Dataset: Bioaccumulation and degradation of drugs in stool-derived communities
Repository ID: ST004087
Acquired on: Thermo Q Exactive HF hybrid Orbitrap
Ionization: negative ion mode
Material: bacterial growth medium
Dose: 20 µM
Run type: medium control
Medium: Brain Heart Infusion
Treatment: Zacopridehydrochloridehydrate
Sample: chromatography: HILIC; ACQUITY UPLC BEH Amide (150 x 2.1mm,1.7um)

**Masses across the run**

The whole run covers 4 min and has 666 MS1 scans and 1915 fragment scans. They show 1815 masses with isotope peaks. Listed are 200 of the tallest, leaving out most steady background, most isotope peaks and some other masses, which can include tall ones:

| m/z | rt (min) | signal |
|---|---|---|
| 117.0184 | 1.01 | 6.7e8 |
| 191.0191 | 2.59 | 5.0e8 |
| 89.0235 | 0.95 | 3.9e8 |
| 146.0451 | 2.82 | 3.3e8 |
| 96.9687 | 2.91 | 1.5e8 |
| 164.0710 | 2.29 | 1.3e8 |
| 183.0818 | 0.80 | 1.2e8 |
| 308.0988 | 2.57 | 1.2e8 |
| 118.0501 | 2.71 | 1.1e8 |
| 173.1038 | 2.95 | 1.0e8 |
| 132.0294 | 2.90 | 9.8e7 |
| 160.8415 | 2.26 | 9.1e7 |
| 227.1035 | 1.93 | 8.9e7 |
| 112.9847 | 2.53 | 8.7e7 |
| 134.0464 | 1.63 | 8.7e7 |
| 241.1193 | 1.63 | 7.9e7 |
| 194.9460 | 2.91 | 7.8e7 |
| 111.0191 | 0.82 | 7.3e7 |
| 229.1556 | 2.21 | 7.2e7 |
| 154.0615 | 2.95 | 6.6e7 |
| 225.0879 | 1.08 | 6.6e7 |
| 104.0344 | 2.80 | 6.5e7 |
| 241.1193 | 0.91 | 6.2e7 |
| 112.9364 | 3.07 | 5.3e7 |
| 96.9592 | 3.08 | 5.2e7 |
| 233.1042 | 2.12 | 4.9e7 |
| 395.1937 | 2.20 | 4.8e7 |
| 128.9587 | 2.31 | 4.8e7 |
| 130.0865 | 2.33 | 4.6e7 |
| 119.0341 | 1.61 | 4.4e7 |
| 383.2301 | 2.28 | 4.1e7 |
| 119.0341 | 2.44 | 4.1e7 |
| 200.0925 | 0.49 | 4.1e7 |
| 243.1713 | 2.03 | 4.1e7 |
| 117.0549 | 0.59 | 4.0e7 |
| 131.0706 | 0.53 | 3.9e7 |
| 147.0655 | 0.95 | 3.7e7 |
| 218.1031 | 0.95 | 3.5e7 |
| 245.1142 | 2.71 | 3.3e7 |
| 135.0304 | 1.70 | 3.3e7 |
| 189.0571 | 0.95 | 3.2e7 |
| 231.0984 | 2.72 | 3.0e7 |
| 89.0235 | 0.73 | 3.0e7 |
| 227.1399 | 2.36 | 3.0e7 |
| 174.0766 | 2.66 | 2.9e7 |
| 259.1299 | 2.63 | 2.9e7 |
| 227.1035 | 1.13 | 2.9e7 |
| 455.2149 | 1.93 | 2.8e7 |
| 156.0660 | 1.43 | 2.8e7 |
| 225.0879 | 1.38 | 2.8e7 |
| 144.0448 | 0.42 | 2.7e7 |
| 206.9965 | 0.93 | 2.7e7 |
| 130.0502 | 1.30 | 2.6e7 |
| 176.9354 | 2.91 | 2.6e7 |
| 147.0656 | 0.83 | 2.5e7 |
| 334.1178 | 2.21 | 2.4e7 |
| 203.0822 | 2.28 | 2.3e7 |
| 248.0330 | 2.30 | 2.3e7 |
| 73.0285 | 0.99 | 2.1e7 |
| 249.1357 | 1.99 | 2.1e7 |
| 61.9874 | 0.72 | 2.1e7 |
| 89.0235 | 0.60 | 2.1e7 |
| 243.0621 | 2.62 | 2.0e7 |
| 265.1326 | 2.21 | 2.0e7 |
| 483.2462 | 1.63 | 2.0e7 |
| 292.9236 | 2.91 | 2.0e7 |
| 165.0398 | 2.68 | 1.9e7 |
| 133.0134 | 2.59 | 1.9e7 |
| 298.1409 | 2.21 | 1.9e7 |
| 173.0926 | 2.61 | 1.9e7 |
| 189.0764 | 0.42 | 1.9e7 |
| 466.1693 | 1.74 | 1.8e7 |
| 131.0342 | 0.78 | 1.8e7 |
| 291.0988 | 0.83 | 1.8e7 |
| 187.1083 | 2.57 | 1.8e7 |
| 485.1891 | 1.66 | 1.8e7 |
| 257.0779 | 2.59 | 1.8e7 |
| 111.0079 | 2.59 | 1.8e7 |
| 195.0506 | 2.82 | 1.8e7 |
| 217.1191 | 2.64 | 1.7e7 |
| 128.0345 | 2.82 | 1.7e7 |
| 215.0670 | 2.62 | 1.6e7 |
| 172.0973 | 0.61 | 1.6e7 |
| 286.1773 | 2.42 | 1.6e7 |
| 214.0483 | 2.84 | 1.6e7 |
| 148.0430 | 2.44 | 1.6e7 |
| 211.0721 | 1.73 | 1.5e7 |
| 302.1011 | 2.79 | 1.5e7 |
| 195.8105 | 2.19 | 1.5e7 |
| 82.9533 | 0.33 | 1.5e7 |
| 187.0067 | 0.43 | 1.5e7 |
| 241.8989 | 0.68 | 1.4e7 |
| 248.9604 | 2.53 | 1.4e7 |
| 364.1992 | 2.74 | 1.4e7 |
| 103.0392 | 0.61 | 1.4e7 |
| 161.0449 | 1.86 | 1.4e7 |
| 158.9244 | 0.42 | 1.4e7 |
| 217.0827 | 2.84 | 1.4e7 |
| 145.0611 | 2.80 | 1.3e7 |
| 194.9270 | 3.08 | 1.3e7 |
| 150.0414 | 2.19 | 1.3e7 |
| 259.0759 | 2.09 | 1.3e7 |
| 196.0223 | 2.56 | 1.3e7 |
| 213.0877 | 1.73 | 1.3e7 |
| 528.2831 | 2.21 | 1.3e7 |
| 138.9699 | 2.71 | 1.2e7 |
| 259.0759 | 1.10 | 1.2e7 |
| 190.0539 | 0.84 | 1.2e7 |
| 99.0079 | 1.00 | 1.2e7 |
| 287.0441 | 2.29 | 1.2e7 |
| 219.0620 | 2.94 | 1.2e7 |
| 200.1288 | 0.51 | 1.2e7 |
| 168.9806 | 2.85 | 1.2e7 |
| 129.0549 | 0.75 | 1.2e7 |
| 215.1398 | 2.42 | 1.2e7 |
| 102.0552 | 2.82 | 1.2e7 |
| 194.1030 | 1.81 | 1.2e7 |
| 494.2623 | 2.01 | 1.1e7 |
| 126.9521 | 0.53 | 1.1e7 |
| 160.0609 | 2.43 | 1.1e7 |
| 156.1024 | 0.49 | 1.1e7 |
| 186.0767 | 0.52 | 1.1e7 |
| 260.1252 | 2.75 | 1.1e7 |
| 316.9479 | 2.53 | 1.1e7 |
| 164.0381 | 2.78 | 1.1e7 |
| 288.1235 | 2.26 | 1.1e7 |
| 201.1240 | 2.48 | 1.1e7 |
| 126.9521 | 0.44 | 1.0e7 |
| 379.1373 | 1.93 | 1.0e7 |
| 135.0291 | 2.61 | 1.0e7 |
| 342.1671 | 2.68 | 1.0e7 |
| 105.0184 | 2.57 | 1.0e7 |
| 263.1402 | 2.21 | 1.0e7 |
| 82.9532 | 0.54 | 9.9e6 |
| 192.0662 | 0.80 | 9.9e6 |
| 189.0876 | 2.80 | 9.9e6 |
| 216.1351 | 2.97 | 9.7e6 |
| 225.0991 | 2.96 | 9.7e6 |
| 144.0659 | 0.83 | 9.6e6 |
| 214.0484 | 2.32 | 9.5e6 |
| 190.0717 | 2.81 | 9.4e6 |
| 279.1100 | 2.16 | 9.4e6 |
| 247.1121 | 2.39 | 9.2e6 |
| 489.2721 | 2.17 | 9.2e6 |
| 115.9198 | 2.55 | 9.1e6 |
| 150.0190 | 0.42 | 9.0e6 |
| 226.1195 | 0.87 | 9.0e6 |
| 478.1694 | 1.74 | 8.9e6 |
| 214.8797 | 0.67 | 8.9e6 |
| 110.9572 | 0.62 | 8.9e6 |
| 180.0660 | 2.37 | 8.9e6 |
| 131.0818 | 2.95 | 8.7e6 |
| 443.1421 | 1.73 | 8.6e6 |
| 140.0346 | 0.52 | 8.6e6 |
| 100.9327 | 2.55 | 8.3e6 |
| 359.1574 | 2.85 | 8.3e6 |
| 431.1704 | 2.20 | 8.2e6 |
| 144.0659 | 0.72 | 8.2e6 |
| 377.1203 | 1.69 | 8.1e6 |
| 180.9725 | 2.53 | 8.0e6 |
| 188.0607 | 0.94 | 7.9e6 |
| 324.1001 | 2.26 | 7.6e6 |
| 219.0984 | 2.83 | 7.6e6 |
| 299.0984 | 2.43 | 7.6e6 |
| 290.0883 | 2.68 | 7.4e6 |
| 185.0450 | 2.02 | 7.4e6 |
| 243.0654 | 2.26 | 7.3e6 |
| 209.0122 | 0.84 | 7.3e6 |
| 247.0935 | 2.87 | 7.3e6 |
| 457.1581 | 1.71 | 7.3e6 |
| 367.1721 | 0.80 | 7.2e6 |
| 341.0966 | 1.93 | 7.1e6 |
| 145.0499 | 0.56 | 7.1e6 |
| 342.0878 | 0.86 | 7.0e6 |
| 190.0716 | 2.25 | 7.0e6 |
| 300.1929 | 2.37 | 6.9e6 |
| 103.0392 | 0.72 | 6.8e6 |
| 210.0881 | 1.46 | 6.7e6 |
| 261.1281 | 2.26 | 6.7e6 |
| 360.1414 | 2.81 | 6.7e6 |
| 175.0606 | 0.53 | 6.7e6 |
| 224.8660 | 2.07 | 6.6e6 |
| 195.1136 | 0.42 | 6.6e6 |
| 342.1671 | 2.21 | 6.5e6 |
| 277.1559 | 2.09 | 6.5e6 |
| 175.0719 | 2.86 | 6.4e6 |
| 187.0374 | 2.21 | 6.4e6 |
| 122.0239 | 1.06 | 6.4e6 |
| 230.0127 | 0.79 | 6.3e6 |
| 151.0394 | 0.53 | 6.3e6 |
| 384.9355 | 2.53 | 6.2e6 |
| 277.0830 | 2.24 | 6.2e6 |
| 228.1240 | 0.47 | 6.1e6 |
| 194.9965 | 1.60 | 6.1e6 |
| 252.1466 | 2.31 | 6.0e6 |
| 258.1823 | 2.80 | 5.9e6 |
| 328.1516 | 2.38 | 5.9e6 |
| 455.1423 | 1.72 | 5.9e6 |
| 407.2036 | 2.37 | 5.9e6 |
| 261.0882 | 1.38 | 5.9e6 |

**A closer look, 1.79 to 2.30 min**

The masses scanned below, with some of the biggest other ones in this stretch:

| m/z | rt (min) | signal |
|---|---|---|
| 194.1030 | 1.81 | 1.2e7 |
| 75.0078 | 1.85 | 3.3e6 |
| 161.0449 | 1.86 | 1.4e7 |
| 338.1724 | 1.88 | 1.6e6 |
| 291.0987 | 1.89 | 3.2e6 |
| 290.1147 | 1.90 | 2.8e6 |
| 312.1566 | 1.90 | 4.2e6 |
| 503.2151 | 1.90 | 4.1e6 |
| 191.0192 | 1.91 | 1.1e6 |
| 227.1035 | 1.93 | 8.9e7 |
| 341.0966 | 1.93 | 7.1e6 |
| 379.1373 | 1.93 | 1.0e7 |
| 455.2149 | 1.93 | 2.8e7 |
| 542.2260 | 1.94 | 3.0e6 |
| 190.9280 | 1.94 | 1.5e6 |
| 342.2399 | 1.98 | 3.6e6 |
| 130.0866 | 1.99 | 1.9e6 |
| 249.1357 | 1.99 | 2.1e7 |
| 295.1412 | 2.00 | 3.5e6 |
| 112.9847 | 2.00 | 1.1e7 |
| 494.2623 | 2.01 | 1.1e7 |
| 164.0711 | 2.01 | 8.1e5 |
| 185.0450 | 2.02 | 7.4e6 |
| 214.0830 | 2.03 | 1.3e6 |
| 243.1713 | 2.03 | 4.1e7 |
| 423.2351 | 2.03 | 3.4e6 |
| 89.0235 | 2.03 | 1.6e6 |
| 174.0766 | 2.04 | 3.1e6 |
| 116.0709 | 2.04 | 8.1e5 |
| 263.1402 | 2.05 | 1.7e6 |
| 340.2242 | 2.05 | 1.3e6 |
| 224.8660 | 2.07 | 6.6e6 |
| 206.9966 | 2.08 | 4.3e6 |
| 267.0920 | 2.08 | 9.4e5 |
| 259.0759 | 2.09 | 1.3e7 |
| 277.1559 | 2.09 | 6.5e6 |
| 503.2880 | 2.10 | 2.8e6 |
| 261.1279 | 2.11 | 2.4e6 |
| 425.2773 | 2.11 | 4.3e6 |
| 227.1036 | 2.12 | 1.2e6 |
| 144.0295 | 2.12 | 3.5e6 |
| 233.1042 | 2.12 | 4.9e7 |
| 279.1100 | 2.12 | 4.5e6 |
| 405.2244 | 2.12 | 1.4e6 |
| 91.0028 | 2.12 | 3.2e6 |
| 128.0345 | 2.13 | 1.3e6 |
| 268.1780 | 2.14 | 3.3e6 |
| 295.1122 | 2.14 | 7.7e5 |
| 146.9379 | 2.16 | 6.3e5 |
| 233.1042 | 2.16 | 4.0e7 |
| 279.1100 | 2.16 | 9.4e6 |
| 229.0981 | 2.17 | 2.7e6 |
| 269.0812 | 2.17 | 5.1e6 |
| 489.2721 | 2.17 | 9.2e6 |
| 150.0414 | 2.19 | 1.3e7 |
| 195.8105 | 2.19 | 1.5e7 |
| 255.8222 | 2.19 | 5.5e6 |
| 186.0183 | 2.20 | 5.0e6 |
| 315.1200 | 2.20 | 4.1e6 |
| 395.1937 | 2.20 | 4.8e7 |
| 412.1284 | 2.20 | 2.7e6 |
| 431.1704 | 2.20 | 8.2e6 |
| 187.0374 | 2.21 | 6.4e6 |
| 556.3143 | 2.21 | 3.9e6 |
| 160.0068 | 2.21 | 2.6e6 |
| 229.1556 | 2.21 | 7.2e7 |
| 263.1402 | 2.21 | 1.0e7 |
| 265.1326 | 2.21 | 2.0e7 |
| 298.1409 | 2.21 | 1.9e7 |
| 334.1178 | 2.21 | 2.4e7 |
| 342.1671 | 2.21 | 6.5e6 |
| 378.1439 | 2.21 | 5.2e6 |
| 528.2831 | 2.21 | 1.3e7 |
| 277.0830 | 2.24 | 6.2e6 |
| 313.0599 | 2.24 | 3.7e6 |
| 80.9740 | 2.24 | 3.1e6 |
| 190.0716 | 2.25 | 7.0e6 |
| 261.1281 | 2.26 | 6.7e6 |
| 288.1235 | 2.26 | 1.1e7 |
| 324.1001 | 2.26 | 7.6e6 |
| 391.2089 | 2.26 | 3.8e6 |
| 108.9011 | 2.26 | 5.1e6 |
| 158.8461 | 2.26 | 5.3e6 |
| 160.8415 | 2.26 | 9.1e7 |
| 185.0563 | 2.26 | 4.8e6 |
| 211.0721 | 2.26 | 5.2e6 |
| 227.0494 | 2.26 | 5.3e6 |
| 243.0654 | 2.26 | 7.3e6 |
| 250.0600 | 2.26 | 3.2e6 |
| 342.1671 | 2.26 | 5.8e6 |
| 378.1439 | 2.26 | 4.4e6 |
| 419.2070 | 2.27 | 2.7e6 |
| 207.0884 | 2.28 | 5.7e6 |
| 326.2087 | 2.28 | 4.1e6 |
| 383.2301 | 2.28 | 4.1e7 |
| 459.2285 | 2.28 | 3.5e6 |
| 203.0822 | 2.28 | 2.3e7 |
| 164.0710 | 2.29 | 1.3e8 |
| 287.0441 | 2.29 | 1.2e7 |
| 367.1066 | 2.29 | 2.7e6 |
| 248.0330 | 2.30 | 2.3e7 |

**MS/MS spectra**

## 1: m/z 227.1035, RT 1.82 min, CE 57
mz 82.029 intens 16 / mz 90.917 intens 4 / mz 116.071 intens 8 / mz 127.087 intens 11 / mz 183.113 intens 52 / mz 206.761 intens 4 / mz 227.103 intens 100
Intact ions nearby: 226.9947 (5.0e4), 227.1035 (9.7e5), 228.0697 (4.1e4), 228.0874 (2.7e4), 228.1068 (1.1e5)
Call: Likely Pyroglutamylvaline, CC(C)C(NC(=O)C1CCC(=O)N1)C(=O)O or a close isomer (C10H16N2O4, [M-H]-). Likely class: Carboxylic acids and derivatives.
Fragment ions: 82.029 = C4H4NO-; 116.071 = C5H10NO2-; 127.087 = C6H11N2O-; 183.113 = C9H15N2O2- loss of CO2; 227.103 = C10H15N2O4- (precursor)

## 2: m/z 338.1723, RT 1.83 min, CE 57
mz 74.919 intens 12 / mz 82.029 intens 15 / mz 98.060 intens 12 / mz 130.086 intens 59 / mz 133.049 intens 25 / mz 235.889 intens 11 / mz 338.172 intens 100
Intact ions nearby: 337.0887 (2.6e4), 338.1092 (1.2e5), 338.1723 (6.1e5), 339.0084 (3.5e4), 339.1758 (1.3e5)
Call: Ion C16H24N3O5-, likely [M-H]- of C16H25N3O5; structure open. This scan alone may not settle the call.
Fragment ions: 82.029 = C4H4NO-; 98.060 = C5H8NO-; 130.086 = C6H12NO2-; 133.049 = C5H9O4-; 338.172 = C16H24N3O5- (precursor)
Chance of each structure for C16H25N3O5 [M-H]-: CCC(C)C(NC(=O)C1CCCN1C(=O)C1CCC(=O)N1)C(=O)O (in silico), p=0.06; CC(C)CC(NC(=O)C1CCCN1C(=O)C1CCC(=O)N1)C(=O)O (in silico), p=0.04; something else, p=0.90

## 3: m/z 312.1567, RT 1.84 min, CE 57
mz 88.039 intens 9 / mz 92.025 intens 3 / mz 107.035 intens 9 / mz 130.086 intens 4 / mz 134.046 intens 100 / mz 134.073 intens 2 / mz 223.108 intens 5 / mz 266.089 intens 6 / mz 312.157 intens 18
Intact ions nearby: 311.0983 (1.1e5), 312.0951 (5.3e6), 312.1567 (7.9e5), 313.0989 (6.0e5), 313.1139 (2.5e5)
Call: Ion C14H22N3O5-, likely [M-H]- of C14H23N3O5; structure open. This scan alone may not settle the call. The spectrum may be mixed.
Fragment ions: 88.039 = C3H6NO2-; 107.035 = C3H7O4-; 134.046 = C4H8NO4-; 223.108 = C11H15N2O3- loss of C3H7NO2; 312.157 = C14H22N3O5- (precursor)
Chance of each structure for C14H23N3O5 [M-H]-: CCC(C)C(NC(=O)C1CCC(=O)N1)C(=O)NC(C)C(=O)O (in silico), p=0.09; CC(C)CC(NC(=O)C1CCC(=O)N1)C(=O)NC(C)C(=O)O (in silico), p=0.04; something else, p=0.87

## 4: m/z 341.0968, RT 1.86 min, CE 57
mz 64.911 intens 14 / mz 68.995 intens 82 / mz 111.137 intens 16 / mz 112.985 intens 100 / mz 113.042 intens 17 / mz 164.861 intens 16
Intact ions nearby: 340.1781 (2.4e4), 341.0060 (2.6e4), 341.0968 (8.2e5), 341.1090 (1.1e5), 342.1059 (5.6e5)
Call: Comes out with scan 1, and the two masses fit one molecule, C10H16N2O4, as [M-H]- there and [M+CF3COO]- here. Likely Pyroglutamylvaline, CC(C)C(NC(=O)C1CCC(=O)N1)C(=O)O or a close isomer (C10H16N2O4, [M+CF3COO]-). Likely class: Carboxylic acids and derivatives. Another ion of the same compound would help confirm this.
Fragment ions: 68.995 = CF3-; 112.985 = C2F3O2-; 113.042 = C3H7F2O2-

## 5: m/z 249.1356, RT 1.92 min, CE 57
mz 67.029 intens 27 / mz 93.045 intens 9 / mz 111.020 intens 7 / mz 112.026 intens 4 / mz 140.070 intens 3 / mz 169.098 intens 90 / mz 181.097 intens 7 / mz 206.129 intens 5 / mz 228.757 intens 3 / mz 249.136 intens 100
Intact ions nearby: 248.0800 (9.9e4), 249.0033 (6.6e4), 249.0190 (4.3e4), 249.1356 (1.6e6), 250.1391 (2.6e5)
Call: [M-H]- of C12H18N4O2; a weak lead is Cyclo(histidyl-leucyl), CC(C)CC1NC(=O)C(Cc2cnc[nH]2)NC1=O or something close to it.
Fragment ions: 67.029 = C3H3N2-; 93.045 = C5H5N2-; 111.020 = C4H3N2O2-; 169.098 = C8H13N2O2- loss of C4H4N2; 181.097 = C9H13N2O2- loss of C3H4N2; 206.129 = C11H16N3O- loss of HNCO; 249.136 = C12H17N4O2- (precursor)

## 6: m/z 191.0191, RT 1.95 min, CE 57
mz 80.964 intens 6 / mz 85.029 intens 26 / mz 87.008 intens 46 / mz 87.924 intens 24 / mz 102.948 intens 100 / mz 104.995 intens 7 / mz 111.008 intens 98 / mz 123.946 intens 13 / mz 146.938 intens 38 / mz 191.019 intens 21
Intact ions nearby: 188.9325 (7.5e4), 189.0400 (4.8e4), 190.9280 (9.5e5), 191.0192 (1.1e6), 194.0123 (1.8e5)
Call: [M-H]- of C6H8O7, probably Citric acid, O=C(O)CC(O)(CC(=O)O)C(=O)O.

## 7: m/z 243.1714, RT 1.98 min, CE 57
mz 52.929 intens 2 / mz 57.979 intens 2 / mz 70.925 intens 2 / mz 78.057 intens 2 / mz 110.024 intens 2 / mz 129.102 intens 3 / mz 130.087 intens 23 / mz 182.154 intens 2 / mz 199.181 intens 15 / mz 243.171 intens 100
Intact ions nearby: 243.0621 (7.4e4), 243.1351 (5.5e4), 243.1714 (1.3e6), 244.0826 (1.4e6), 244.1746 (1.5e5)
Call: Ion C12H23N2O3-, likely [M-H]- of C12H24N2O3; structure open. Likely class: Carboxylic acids and derivatives.
Fragment ions: 110.024 = C5H4NO2-; 129.102 = C6H13N2O-; 130.087 = C6H12NO2-; 182.154 = C11H20NO- loss of CH3NO2; 199.181 = C11H23N2O- loss of CO2; 243.171 = C12H23N2O3- (precursor)

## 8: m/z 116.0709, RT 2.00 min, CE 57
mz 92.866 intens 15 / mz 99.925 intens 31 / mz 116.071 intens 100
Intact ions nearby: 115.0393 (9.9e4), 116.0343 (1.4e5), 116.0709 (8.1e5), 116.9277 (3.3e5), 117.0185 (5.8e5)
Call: Composition C5H10NO2-; not identified further. This scan alone may not settle the call.

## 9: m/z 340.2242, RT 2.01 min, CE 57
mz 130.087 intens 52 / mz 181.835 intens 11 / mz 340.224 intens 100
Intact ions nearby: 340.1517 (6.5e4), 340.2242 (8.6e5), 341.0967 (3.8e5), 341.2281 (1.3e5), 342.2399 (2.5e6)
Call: [M-H]- of C17H31N3O4; a weak lead is diprotin A, CCC(C)C(N)C(=O)N1CCCC1C(=O)NC(C(=O)O)C(C)CC or something close to it. This scan alone may not settle the call.
Fragment ions: 130.087 = C6H12NO2-; 340.224 = C17H30N3O4- (precursor)

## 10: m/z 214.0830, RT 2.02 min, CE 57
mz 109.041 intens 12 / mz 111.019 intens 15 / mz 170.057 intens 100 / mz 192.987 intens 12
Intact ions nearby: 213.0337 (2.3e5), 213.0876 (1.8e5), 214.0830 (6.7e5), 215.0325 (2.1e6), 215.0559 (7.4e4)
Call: Ion C8H12N3O4-, likely [M-H]- of C8H13N3O4; structure open.
Fragment ions: 109.041 = C5H5N2O-; 111.019 = C4H3N2O2-; 170.057 = C6H8N3O3- loss of C2H4O

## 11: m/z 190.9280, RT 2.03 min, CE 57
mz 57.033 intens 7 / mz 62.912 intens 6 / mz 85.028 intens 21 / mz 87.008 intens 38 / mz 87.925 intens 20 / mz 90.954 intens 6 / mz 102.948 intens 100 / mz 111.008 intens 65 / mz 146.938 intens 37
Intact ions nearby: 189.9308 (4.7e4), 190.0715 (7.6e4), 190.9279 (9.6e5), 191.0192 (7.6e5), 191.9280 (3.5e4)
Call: Likely inorganic or metal-containing ion.

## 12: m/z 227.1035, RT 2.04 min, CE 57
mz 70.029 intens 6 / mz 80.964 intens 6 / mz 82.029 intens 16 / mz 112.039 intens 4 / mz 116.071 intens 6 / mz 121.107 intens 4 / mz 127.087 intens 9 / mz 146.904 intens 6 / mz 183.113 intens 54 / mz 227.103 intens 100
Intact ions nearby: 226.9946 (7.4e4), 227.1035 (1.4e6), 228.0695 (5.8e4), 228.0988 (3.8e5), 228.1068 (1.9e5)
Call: Likely Pyroglutamylvaline, CC(C)C(NC(=O)C1CCC(=O)N1)C(=O)O or a close isomer (C10H16N2O4, [M-H]-).
Fragment ions: 70.029 = C3H4NO-; 82.029 = C4H4NO-; 112.039 = C5H6NO2-; 116.071 = C5H10NO2-; 127.087 = C6H11N2O-; 183.113 = C9H15N2O2- loss of CO2; 227.103 = C10H15N2O4- (precursor)

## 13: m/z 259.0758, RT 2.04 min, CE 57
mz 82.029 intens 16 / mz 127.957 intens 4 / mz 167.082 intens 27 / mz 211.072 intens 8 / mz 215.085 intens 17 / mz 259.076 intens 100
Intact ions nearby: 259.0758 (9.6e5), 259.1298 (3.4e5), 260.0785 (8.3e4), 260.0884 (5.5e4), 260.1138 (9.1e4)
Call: Likely PyroGlu-Met, CSCCC(NC(=O)C1CCC(=O)N1)C(=O)O or a close isomer (C10H16N2O4S, [M-H]-).
Fragment ions: 82.029 = C4H4NO-; 167.082 = C8H11N2O2- loss of C2H4O2S; 211.072 = C9H11N2O4- loss of CH4S; 215.085 = C9H15N2O2S- loss of CO2; 259.076 = C10H15N2O4S- (precursor)

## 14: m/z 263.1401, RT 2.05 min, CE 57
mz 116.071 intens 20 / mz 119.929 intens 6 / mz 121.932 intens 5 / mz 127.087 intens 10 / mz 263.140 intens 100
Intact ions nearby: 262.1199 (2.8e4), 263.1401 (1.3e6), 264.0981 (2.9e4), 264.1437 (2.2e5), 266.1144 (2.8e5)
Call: Likely Phenylalanylvaline, CC(C)C(NC(=O)C(N)Cc1ccccc1)C(=O)O or a close isomer (C14H20N2O3, [M-H]-). This scan alone may not settle the call.
Fragment ions: 116.071 = C5H10NO2-; 127.087 = C6H11N2O-; 263.140 = C14H19N2O3- (precursor)

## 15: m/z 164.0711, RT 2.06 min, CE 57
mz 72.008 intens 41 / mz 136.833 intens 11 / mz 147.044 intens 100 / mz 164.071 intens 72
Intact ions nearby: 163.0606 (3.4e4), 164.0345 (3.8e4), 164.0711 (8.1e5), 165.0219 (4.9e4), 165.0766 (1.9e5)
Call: Ion C9H10NO2-, likely [M-H]- of C9H11NO2; structure open.
Fragment ions: 72.008 = C2H2NO2- loss of C7H8; 147.044 = C9H7O2- loss of NH3; 164.071 = C9H10NO2- (precursor)
Chance of each structure for C9H11NO2 [M-H]-: Phenylalanine, NC(Cc1ccccc1)C(=O)O, p=0.31; something else, p=0.69

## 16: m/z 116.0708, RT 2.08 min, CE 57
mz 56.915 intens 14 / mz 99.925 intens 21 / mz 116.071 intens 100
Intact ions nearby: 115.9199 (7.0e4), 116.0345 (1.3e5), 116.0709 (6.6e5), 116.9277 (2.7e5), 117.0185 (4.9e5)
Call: Composition C5H10NO2-; not identified further. This scan alone may not settle the call.

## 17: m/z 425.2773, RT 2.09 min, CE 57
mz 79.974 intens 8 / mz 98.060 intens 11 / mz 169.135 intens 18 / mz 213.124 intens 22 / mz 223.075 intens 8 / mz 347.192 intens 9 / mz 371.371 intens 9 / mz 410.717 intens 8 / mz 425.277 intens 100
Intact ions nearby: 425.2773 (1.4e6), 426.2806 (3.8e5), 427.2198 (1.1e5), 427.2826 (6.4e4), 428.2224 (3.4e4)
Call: Ion C21H37N4O5-, likely [M-H]- of C21H38N4O5; structure open. This scan alone may not settle the call.
Fragment ions: 98.060 = C5H8NO-; 169.135 = C9H17N2O-; 213.124 = C10H17N2O3-; 223.075 = C15H11O2-; 425.277 = C21H37N4O5- (precursor)
Chance of each structure for C21H38N4O5 [M-H]-: CC(C)CC(NC(=O)C(N)C(C)C)C(=O)N1CCCC1C(=O)NC(C(=O)O)C(C)C, p=0.06; CC(C)CC(N)C(=O)NC(C(=O)N1CCCC1C(=O)NC(C(=O)O)C(C)C)C(C)C (in silico), p=0.03; CCC(C)C(NC(=O)C(N)C(C)C)C(=O)N1CCCC1C(=O)NC(C(=O)O)C(C)C (in silico), p=0.03; something else, p=0.88

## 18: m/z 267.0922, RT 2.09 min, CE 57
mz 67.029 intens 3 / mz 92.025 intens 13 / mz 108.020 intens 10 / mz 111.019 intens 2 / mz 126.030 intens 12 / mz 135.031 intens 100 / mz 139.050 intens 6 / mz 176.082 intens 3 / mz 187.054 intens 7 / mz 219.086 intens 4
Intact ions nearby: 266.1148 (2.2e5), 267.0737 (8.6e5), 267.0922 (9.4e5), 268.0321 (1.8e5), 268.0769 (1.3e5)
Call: Best ion formula, uncertain: C11H15N4O2S-. The spectrum may be mixed.
Fragment ions: 92.025 = C4H2N3-; 108.020 = C4H2N3O-; 126.030 = C4H4N3O2-; 135.031 = C5H3N4O-; 139.050 = C6H7N2O2-; 187.054 = C7H11N2O2S- loss of C4H4N2; 219.086 = C10H11N4O2- loss of CH4S
Chance of each structure for C11H16N4O2S [M-H]-: CSCCC1NC(=O)C(Cc2cnc[nH]2)NC1=O (in silico), p=0.14; something else, p=0.86

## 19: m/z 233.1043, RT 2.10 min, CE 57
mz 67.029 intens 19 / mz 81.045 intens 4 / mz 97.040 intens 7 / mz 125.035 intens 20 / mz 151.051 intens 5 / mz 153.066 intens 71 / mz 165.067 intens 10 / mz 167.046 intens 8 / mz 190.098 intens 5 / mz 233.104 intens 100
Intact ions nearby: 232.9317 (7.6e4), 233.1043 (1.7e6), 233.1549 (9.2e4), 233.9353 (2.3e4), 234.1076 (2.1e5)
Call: [M-H]- of C11H14N4O2. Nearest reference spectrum Cyclo(his-pro), O=C1NC(Cc2cnc[nH]2)C(=O)N2CCCC12; the fit is partial, so an isomer is as likely.
Fragment ions: 67.029 = C3H3N2-; 81.045 = C4H5N2-; 97.040 = C4H5N2O-; 125.035 = C5H5N2O2-; 151.051 = C7H7N2O2- loss of C4H6N2; 153.066 = C7H9N2O2- loss of C4H4N2; 165.067 = C8H9N2O2- loss of C3H4N2; 190.098 = C10H12N3O- loss of HNCO; 233.104 = C11H13N4O2- (precursor)

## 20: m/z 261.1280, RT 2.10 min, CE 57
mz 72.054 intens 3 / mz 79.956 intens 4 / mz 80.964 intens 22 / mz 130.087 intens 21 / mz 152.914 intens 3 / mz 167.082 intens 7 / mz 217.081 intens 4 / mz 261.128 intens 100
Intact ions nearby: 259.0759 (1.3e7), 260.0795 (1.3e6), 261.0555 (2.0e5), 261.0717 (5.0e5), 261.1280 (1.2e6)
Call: Best ion formula, uncertain: C11H21N2O3S-.
Fragment ions: 80.964 = HO3S-; 130.087 = C6H12NO2-; 167.082 = C8H11N2O2-; 261.128 = C11H21N2O3S- (precursor)
Chance of each structure for C11H22N2O3S [M-H]-: methionylisoleucine, CCC(C)C(NC(=O)C(N)CCSC)C(=O)O, p=0.15; Met-Leu, CSCCC(N)C(=O)NC(CC(C)C)C(=O)O, p=0.07; something else, p=0.78

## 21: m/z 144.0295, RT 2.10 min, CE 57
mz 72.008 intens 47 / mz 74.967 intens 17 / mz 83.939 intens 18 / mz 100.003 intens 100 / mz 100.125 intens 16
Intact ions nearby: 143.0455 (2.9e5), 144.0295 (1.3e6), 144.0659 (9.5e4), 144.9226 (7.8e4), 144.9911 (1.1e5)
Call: Ion C5H6NO4-, likely [M-H]- of C5H7NO4; structure open.
Fragment ions: 72.008 = C2H2NO2- loss of C3H4O2; 100.003 = C3H2NO3- loss of C2H4O

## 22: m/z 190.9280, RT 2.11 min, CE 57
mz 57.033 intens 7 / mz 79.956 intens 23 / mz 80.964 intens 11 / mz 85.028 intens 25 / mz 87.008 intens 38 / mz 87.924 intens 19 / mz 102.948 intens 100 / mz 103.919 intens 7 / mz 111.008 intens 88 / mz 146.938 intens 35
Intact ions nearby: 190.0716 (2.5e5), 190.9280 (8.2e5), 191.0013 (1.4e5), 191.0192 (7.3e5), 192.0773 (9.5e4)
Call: Likely inorganic or metal-containing ion. The spectrum may be mixed.

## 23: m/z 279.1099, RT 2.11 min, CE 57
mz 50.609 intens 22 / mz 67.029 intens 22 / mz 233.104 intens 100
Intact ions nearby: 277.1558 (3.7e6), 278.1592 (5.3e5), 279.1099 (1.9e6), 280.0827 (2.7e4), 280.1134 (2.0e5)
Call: Appears at about the same time as scan 19, and the two masses fit one molecule, C11H14N4O2, as [M-H]- there and [M+HCOO]- here. So this ion is probably C12H15N4O4-.
Fragment ions: 67.029 = C3H3N2-; 233.104 = C11H13N4O2- loss of CH2O2

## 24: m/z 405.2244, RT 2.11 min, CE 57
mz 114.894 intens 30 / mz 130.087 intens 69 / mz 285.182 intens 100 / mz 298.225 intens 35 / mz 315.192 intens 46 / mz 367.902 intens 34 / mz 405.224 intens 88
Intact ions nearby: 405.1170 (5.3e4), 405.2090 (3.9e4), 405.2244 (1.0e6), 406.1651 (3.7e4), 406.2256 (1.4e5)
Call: Ion C18H33N2O8-, likely [M-H]- of C18H34N2O8; structure open. This scan alone may not settle the call.
Fragment ions: 130.087 = C6H12NO2-; 285.182 = C14H25N2O4-; 315.192 = C15H27N2O5- loss of C3H6O3; 405.224 = C18H33N2O8- (precursor)

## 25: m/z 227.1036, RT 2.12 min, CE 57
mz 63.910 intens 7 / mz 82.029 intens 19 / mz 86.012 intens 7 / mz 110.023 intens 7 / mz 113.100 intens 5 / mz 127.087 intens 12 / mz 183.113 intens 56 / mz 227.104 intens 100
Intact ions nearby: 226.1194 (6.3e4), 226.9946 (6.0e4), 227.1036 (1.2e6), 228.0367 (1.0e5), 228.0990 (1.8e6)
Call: Likely Pyroglutamylvaline, CC(C)C(NC(=O)C1CCC(=O)N1)C(=O)O or a close isomer (C10H16N2O4, [M-H]-).
Fragment ions: 82.029 = C4H4NO-; 110.023 = C5H4NO2-; 127.087 = C6H11N2O-; 183.113 = C9H15N2O2- loss of CO2; 227.104 = C10H15N2O4- (precursor)

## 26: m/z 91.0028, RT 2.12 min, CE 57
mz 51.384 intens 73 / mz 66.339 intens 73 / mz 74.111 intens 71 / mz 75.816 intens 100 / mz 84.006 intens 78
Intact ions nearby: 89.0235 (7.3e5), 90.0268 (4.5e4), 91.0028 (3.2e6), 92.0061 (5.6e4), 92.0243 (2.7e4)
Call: Likely inorganic or metal-containing ion. This scan alone may not settle the call.

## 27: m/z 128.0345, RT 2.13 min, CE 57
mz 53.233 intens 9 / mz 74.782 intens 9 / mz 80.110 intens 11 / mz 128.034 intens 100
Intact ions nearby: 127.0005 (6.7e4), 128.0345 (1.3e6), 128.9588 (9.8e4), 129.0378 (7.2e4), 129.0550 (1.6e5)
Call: Composition C5H6NO3-; not identified further. This scan alone may not settle the call.

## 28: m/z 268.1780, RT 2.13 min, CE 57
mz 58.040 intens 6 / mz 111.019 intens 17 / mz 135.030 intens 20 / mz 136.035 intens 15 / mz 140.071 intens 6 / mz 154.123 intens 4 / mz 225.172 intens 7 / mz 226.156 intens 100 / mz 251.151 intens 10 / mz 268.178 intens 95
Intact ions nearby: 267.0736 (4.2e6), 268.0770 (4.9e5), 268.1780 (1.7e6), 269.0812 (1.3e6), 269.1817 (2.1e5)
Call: Ion C12H22N5O2-, likely [M-H]- of C12H23N5O2; structure open.
Fragment ions: 111.019 = C4H3N2O2-; 135.030 = C5H3N4O-; 140.071 = C7H10NO2-; 154.123 = C9H16NO-; 225.172 = C11H21N4O- loss of HNCO; 226.156 = C11H20N3O2- loss of CH2N2; 251.151 = C12H19N4O2- loss of NH3; 268.178 = C12H22N5O2- (precursor)
Chance of each structure for C12H23N5O2 [M-H]-: cyclo(L-Leu-Arg), CC(C)CC1NC(=O)C(CCCNC(=N)N)NC1=O, p=0.31; CCC(C)C1NC(=O)C(CCCNC(=N)N)NC1=O (in silico), p=0.04; something else, p=0.65

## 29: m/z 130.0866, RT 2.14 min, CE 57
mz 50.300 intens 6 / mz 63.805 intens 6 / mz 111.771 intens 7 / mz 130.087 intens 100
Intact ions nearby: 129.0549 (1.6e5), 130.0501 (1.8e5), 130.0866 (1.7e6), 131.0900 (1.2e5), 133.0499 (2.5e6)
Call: Best ion formula, uncertain: C6H12NO2-. May be an in-source fragment.

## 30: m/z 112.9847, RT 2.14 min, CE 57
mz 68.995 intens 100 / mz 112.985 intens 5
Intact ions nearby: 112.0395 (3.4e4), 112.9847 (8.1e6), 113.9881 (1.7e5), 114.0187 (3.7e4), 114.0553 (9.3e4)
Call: [M-H]- of C2HF3O2, probably Trifluoroacetic acid, O=C(O)C(F)(F)F. Likely class: Carboxylic acids and derivatives. This scan alone may not settle the call.
Fragment ions: 68.995 = CF3- loss of CO2; 112.985 = C2F3O2- (precursor)
Chance of each structure for C2HF3O2 [M-H]-: Trifluoroacetic acid, O=C(O)C(F)(F)F, p=0.77; something else, p=0.23

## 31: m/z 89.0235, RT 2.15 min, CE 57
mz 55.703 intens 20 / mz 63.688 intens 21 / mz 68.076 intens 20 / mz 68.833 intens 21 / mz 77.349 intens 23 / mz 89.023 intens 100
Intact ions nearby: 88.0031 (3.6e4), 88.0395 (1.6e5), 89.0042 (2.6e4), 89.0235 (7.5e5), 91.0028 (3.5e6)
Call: Composition C3H5O3-; not identified further. This scan alone may not settle the call. Much of the strong signal is not assigned to this ion.

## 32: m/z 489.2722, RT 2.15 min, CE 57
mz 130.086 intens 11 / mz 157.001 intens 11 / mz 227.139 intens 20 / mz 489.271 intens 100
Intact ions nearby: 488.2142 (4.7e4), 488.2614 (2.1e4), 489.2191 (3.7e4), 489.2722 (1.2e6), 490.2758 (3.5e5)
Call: Best ion formula, uncertain: C25H37N4O6-.
Fragment ions: 130.086 = C6H12NO2-; 227.139 = C11H19N2O3-; 489.271 = C25H37N4O6- (precursor)
Chance of each structure for C25H38N4O6 [M-H]-: tyrosyl-l-valyl-l-prolyl-l-leucine, CC(C)CC(NC(=O)C1CCCN1C(=O)C(NC(=O)C(N)Cc1ccc(O)cc1)C(C)C)C(=O)O, p=0.37; something else, p=0.63

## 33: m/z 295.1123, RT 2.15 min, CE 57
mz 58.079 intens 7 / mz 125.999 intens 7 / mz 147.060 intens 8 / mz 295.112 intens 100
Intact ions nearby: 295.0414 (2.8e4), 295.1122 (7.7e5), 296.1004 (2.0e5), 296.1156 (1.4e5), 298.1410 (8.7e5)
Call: Best ion formula, uncertain: C14H19N2O3S-. This scan alone may not settle the call.
Fragment ions: 147.060 = C5H11N2OS-; 295.112 = C14H19N2O3S- (precursor)

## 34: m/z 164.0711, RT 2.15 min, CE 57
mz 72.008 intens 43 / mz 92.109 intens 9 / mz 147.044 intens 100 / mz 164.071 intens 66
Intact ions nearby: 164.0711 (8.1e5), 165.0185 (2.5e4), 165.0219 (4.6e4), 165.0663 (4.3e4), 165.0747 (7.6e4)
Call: Ion C9H10NO2-, likely [M-H]- of C9H11NO2; structure open.
Fragment ions: 72.008 = C2H2NO2- loss of C7H8; 147.044 = C9H7O2- loss of NH3; 164.071 = C9H10NO2- (precursor)
Chance of each structure for C9H11NO2 [M-H]-: Phenylalanine, NC(Cc1ccccc1)C(=O)O, p=0.36; something else, p=0.64

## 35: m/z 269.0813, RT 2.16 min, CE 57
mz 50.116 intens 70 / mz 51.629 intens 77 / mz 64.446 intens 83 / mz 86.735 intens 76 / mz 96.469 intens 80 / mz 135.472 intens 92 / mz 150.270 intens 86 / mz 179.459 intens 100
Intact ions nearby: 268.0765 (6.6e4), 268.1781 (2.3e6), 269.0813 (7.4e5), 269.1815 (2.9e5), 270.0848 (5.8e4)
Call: Composition C11H14ClN4O2-; not identified further. Another ion of the same compound would help confirm this. Much of the strong signal is not assigned to this ion.

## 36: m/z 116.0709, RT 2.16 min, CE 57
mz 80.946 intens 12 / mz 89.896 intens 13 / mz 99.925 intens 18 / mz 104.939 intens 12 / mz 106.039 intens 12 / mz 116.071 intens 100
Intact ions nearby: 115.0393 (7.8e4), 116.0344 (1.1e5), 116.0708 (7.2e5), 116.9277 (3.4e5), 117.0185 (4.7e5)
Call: Best ion formula, uncertain: C5H10NO2-.

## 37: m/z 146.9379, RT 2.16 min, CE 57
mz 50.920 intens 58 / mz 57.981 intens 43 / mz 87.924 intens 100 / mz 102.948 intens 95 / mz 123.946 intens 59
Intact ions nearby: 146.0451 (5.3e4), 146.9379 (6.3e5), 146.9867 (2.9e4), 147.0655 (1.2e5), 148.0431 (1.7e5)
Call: Likely inorganic or metal-containing ion.

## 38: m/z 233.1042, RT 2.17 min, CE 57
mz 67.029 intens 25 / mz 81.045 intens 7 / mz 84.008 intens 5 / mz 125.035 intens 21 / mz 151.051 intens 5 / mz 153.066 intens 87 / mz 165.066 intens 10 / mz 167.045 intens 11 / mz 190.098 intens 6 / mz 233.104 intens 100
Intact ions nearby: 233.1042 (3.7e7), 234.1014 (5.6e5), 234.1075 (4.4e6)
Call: Elutes with scan 35, and together they fit one molecule, C11H14N4O2, as [M+Cl]- there and [M-H]- here. [M-H]-, C11H14N4O2, O=C1NC(Cc2cnc[nH]2)C(=O)N2CCCC12, Cyclo(his-pro) [level 2].
Fragment ions: 67.029 = C3H3N2-; 81.045 = C4H5N2- (piece *Cc1cnc[nH]1); 84.008 = C3H2NO2-; 125.035 = C5H5N2O2-; 151.051 = C7H7N2O2- (piece *C1NC(=O)C2CCCN2C1=O); 153.066 = C7H9N2O2- (piece *C1NC(=O)C2CCCN2C1=O); 165.066 = C8H9N2O2- (piece *CC1NC(=O)C2CCCN2C1=O); 190.098 = C10H12N3O- loss of HNCO; 233.104 = C11H13N4O2- (precursor)

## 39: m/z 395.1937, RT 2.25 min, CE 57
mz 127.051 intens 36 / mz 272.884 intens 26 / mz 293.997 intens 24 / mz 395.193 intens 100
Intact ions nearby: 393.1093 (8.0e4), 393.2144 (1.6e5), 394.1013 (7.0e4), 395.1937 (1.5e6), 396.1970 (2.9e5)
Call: Composition C18H27N4O6-; not identified further. This scan alone may not settle the call.

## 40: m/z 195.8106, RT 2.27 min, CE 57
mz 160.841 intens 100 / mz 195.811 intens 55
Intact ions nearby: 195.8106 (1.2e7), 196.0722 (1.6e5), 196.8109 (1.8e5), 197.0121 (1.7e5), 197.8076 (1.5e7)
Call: Likely inorganic or metal-containing ion. This scan alone may not settle the call.

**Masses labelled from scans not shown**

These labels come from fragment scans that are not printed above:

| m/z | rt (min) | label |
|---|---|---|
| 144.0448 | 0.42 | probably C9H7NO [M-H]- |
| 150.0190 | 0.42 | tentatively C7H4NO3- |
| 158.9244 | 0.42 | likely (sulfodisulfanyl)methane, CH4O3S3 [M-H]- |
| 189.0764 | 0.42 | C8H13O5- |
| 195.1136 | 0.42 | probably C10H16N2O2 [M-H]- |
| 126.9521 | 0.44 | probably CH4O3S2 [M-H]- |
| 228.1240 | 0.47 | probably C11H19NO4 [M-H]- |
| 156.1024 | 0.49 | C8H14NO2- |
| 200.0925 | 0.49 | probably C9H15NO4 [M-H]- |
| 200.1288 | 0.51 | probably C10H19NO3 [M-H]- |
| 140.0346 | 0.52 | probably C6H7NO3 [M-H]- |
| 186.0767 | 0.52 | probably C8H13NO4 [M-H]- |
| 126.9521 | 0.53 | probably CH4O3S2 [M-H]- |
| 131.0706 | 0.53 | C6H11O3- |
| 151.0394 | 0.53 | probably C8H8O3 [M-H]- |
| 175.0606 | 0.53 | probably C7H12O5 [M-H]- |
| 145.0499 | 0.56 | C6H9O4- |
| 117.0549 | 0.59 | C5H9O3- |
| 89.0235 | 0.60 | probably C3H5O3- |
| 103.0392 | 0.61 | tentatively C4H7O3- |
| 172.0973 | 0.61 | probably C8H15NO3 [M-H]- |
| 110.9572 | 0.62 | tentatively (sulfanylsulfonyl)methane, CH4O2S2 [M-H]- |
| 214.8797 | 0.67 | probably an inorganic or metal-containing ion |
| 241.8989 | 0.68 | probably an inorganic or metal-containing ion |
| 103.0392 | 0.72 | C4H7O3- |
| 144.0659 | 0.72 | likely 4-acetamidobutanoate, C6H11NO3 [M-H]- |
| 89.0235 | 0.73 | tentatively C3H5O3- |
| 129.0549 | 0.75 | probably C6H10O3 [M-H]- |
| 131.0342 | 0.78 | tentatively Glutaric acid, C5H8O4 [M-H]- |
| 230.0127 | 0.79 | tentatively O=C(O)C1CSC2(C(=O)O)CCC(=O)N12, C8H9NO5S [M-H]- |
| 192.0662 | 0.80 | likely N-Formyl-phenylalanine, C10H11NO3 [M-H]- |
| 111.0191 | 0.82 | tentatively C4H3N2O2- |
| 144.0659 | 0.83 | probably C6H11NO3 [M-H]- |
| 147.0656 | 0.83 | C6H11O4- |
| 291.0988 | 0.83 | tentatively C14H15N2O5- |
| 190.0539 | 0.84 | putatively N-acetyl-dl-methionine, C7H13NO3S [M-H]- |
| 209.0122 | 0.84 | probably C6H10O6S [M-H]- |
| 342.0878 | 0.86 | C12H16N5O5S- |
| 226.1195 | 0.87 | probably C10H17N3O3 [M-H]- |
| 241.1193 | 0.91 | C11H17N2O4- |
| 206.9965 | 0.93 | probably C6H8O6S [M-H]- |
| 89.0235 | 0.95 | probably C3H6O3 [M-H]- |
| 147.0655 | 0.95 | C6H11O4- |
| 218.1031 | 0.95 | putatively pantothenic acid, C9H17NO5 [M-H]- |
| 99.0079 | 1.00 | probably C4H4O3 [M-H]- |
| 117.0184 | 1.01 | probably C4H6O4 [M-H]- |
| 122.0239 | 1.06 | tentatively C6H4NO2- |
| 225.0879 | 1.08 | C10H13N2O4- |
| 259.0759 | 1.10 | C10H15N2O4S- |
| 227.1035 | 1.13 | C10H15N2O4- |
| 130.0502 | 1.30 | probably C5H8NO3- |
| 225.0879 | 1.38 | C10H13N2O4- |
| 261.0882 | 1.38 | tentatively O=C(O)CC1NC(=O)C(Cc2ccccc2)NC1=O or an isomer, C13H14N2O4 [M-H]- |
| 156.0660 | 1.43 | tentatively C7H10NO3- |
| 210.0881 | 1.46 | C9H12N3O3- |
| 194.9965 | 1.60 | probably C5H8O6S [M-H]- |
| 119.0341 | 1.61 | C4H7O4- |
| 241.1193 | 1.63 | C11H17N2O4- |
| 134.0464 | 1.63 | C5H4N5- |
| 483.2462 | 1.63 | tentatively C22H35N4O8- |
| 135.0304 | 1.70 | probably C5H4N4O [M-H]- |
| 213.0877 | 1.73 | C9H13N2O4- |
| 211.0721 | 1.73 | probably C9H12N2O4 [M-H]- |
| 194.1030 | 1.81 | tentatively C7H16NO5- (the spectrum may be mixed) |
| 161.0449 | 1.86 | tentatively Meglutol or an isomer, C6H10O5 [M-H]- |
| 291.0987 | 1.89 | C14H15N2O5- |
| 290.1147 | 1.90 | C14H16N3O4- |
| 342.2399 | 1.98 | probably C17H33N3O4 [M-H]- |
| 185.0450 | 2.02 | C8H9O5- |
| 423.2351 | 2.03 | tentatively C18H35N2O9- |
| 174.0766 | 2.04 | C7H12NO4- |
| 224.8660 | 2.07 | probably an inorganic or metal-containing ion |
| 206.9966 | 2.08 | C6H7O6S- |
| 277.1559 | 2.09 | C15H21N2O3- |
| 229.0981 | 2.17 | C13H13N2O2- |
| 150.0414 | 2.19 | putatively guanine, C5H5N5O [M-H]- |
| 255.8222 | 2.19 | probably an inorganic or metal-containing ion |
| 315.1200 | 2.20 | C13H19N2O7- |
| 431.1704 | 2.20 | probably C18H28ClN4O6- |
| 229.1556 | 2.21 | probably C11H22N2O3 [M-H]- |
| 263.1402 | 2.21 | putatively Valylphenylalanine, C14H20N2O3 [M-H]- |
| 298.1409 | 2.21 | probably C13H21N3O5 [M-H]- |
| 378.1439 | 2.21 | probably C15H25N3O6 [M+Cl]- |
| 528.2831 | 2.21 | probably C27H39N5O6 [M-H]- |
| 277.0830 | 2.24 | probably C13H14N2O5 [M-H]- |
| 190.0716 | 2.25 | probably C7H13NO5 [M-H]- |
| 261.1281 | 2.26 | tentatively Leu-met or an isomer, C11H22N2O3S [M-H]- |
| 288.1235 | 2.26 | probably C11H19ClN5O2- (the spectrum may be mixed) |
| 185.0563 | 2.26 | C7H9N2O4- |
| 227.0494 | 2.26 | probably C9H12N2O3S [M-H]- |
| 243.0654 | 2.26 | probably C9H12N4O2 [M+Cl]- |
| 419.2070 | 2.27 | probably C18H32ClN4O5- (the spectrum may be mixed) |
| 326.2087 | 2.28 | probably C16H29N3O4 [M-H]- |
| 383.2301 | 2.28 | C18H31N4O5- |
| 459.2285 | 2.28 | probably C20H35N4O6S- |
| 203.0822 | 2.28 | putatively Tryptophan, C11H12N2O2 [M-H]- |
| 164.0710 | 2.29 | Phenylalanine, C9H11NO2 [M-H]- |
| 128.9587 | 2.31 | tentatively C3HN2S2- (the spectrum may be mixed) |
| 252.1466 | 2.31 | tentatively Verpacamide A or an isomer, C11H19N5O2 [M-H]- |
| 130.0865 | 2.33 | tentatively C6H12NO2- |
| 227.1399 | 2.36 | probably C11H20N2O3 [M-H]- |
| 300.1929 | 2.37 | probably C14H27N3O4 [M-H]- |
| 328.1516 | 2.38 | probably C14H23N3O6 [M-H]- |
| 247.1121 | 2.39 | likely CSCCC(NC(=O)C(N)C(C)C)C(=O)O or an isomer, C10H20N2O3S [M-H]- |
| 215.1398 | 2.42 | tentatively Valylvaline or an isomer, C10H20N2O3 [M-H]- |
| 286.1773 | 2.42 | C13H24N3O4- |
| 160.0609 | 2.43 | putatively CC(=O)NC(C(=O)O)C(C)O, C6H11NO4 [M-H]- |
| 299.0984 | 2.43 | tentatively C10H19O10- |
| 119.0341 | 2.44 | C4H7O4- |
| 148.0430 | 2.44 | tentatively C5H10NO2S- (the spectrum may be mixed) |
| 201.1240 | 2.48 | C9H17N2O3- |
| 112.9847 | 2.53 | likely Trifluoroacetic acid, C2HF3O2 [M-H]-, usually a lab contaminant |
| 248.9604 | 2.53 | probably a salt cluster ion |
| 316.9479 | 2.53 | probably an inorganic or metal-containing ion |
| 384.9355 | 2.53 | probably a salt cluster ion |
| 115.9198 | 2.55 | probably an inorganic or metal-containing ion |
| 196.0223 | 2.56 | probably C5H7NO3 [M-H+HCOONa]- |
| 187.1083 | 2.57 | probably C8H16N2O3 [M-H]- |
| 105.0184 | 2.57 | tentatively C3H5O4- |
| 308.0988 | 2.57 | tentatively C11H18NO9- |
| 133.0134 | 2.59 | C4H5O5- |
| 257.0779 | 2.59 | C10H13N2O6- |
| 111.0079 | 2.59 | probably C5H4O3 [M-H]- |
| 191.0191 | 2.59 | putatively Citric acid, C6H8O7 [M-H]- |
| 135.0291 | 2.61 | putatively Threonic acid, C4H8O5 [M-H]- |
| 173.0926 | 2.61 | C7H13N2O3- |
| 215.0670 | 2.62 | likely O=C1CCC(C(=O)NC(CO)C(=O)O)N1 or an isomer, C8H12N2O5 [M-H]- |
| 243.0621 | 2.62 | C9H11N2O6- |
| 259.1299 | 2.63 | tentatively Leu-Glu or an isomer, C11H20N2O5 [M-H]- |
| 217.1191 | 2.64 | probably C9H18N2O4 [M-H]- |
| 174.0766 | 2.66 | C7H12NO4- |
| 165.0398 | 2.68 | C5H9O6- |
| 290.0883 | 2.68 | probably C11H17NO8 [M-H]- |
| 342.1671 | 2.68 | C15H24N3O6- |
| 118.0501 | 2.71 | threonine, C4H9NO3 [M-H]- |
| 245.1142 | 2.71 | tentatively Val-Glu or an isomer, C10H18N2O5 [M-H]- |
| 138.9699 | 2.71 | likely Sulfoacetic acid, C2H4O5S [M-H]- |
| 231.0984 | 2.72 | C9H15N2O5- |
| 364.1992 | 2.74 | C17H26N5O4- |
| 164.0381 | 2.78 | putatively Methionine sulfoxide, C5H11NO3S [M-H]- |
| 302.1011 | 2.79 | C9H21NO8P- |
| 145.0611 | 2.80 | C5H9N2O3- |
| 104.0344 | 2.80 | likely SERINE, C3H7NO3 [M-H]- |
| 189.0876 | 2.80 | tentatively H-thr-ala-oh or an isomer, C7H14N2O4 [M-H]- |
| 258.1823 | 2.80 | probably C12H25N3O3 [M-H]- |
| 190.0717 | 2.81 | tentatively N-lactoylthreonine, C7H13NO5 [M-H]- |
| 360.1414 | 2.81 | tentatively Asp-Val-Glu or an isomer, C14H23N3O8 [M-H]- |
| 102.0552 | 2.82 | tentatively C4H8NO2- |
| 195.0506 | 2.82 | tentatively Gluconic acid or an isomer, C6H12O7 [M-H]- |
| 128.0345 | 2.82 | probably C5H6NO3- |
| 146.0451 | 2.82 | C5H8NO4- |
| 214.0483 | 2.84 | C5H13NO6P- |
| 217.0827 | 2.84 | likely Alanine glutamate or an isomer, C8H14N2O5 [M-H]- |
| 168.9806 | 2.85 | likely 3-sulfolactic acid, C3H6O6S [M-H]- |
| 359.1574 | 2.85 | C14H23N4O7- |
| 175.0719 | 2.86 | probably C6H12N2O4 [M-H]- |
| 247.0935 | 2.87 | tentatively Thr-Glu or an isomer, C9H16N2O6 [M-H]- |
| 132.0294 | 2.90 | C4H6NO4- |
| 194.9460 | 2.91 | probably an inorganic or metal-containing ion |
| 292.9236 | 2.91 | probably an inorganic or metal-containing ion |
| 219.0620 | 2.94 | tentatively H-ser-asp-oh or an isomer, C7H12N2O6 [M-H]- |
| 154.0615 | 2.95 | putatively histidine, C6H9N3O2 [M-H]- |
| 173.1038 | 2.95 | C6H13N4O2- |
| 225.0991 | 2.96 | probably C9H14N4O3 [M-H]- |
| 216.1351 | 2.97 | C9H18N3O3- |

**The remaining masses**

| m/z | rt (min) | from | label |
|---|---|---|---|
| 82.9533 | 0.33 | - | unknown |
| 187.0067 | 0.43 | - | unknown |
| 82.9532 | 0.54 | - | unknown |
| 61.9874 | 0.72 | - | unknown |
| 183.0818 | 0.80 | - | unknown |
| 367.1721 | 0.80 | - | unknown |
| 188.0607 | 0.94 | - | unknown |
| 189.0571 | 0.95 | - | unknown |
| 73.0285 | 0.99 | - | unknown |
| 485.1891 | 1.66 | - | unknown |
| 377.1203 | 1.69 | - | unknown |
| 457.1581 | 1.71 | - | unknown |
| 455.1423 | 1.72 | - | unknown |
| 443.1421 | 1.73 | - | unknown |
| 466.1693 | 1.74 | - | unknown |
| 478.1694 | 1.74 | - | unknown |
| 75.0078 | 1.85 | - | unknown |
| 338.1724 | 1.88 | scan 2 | probably C16H25N3O5 [M-H]- |
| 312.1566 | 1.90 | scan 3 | probably C14H23N3O5 [M-H]- (the spectrum may be mixed) |
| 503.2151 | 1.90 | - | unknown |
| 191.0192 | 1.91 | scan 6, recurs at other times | likely Citric acid, C6H8O7 [M-H]- (perhaps background, or a peak's tail) |
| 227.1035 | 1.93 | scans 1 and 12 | likely Pyroglutamylvaline or an isomer, C10H16N2O4 [M-H]- |
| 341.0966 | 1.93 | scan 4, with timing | probably [M+CF3COO]- of the molecule that gives 227.1035 (likely Pyroglutamylvaline or an isomer) |
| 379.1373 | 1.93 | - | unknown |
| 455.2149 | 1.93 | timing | probably [2M-H]- of the molecule that gives 227.1035 (likely Pyroglutamylvaline or an isomer) |
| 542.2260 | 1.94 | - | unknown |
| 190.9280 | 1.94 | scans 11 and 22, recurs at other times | probably an inorganic or metal-containing ion (perhaps background, or a peak's tail) |
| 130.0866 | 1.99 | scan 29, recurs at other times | tentatively C6H12NO2- (perhaps background, or a peak's tail) |
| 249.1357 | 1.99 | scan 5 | tentatively Cyclo(histidyl-leucyl) or an isomer, C12H18N4O2 [M-H]- |
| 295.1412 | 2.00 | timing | probably [M+HCOO]- of the molecule that gives 249.1357 (tentatively Cyclo(histidyl-leucyl) or an isomer) |
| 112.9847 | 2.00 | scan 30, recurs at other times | likely Trifluoroacetic acid, C2HF3O2 [M-H]-, usually a lab contaminant (perhaps background, or a peak's tail) |
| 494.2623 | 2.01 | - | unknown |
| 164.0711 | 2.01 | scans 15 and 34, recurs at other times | probably C9H11NO2 [M-H]- (perhaps background, or a peak's tail) |
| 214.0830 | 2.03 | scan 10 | probably C8H13N3O4 [M-H]- |
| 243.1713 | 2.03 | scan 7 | probably C12H24N2O3 [M-H]- |
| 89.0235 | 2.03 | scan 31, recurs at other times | probably C3H5O3- (the spectrum may be mixed) (perhaps background, or a peak's tail) |
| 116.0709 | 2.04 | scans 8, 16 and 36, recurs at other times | probably C5H10NO2- (perhaps background, or a peak's tail) |
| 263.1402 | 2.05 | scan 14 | likely Phenylalanylvaline or an isomer, C14H20N2O3 [M-H]- |
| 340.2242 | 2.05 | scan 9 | tentatively diprotin A or an isomer, C17H31N3O4 [M-H]- |
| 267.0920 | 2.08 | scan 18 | tentatively C11H15N4O2S- (the spectrum may be mixed) |
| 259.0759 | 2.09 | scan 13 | likely PyroGlu-Met or an isomer, C10H16N2O4S [M-H]- |
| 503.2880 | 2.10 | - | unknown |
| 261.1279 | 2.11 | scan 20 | tentatively C11H21N2O3S- |
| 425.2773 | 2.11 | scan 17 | probably C21H38N4O5 [M-H]- |
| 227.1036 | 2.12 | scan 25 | likely Pyroglutamylvaline or an isomer, C10H16N2O4 [M-H]- |
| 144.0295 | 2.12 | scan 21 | probably C5H7NO4 [M-H]- |
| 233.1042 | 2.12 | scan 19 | tentatively Cyclo(his-pro) or an isomer, C11H14N4O2 [M-H]- |
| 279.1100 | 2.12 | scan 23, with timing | probably [M+HCOO]- of the molecule that gives 233.1042 (tentatively Cyclo(his-pro) or an isomer) |
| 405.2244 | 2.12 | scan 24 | probably C18H34N2O8 [M-H]- |
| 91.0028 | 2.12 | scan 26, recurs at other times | probably an inorganic or metal-containing ion (perhaps background, or a peak's tail) |
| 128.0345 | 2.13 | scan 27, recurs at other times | probably C5H6NO3- (perhaps background, or a peak's tail) |
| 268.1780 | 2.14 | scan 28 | probably C12H23N5O2 [M-H]- |
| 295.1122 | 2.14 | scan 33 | tentatively C14H19N2O3S- |
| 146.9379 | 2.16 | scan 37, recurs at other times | probably an inorganic or metal-containing ion (perhaps background, or a peak's tail) |
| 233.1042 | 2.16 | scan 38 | putatively Cyclo(his-pro), C11H14N4O2 [M-H]- |
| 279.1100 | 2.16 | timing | probably [M+HCOO]- of the molecule that gives 233.1042 (putatively Cyclo(his-pro)) |
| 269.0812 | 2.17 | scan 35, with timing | probably [M+Cl]- of the molecule that gives 233.1042 (putatively Cyclo(his-pro)) |
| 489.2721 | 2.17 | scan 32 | tentatively C25H37N4O6- |
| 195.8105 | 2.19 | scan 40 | probably an inorganic or metal-containing ion |
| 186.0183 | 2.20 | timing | probably [M+Cl]- of the molecule that gives 150.0414 (putatively guanine) |
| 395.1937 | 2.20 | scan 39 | probably C18H27N4O6- |
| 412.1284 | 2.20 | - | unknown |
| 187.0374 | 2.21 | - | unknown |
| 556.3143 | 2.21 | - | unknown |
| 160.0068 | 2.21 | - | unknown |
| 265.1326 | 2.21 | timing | probably [M+Cl]- of the molecule that gives 229.1556 (C11H22N2O3) |
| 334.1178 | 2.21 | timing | probably [M+Cl]- of the molecule that gives 298.1409 (C13H21N3O5) |
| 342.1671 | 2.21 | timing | probably [M-H]- of the molecule that gives 378.1439 (C15H25N3O6) |
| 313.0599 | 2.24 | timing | probably [M+Cl]- of the molecule that gives 277.0830 (C13H14N2O5) |
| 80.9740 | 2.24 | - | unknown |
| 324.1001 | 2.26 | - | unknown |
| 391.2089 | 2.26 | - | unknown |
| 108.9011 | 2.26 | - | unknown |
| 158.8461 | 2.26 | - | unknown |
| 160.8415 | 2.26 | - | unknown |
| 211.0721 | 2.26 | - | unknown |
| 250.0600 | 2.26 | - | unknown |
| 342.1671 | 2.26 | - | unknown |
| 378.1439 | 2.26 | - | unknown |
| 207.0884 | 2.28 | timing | probably [M-H]- of the molecule that gives 243.0654 (C9H12N4O2) |
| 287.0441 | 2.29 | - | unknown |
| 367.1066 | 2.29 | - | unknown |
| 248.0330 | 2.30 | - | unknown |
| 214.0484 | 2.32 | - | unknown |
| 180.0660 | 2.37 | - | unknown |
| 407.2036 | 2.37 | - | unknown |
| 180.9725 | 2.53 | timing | probably [M-H+HCOONa]- of the molecule that gives 112.9847 (likely Trifluoroacetic acid), usually a lab contaminant |
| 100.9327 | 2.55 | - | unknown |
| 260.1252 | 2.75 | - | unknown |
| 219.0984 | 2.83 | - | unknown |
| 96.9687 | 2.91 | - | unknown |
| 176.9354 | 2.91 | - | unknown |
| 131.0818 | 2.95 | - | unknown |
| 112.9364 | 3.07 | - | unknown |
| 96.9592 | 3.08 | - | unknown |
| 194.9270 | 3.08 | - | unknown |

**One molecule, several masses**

- At 1.93 min, 3 masses probably come from one molecule, likely Pyroglutamylvaline or an isomer (C10H16N2O4): 227.1035 [M-H]-, 341.0966 [M+CF3COO]- and 455.2149 [2M-H]-.
- At 1.99 min, 2 masses probably come from one molecule, tentatively Cyclo(histidyl-leucyl) or an isomer (C12H18N4O2): 249.1357 [M-H]- and 295.1412 [M+HCOO]-.
- At 2.12 min, 2 masses probably come from one molecule, tentatively Cyclo(his-pro) or an isomer (C11H14N4O2): 233.1042 [M-H]- and 279.1100 [M+HCOO]-.
- At 2.16 min, 3 masses probably come from one molecule, putatively Cyclo(his-pro) (C11H14N4O2): 233.1042 [M-H]-, 279.1100 [M+HCOO]- and 269.0812 [M+Cl]-.
- At 2.19 min, 2 masses probably come from one molecule, putatively guanine (C5H5N5O): 150.0414 [M-H]- and 186.0183 [M+Cl]-.
- At 2.21 min, 2 masses probably come from one molecule, C11H22N2O3: 229.1556 [M-H]- and 265.1326 [M+Cl]-.
- At 2.21 min, 2 masses probably come from one molecule, C13H21N3O5: 298.1409 [M-H]- and 334.1178 [M+Cl]-.
- At 2.21 min, 2 masses probably come from one molecule, C15H25N3O6: 378.1439 [M+Cl]- and 342.1671 [M-H]-.
- At 2.24 min, 2 masses probably come from one molecule, C13H14N2O5: 277.0830 [M-H]- and 313.0599 [M+Cl]-.
- At 2.26 min, 2 masses probably come from one molecule, C9H12N4O2: 243.0654 [M+Cl]- and 207.0884 [M-H]-.
- At 2.53 min, 2 masses probably come from one molecule, likely Trifluoroacetic acid (C2HF3O2), usually a lab contaminant: 112.9847 [M-H]- and 180.9725 [M-H+HCOONa]-.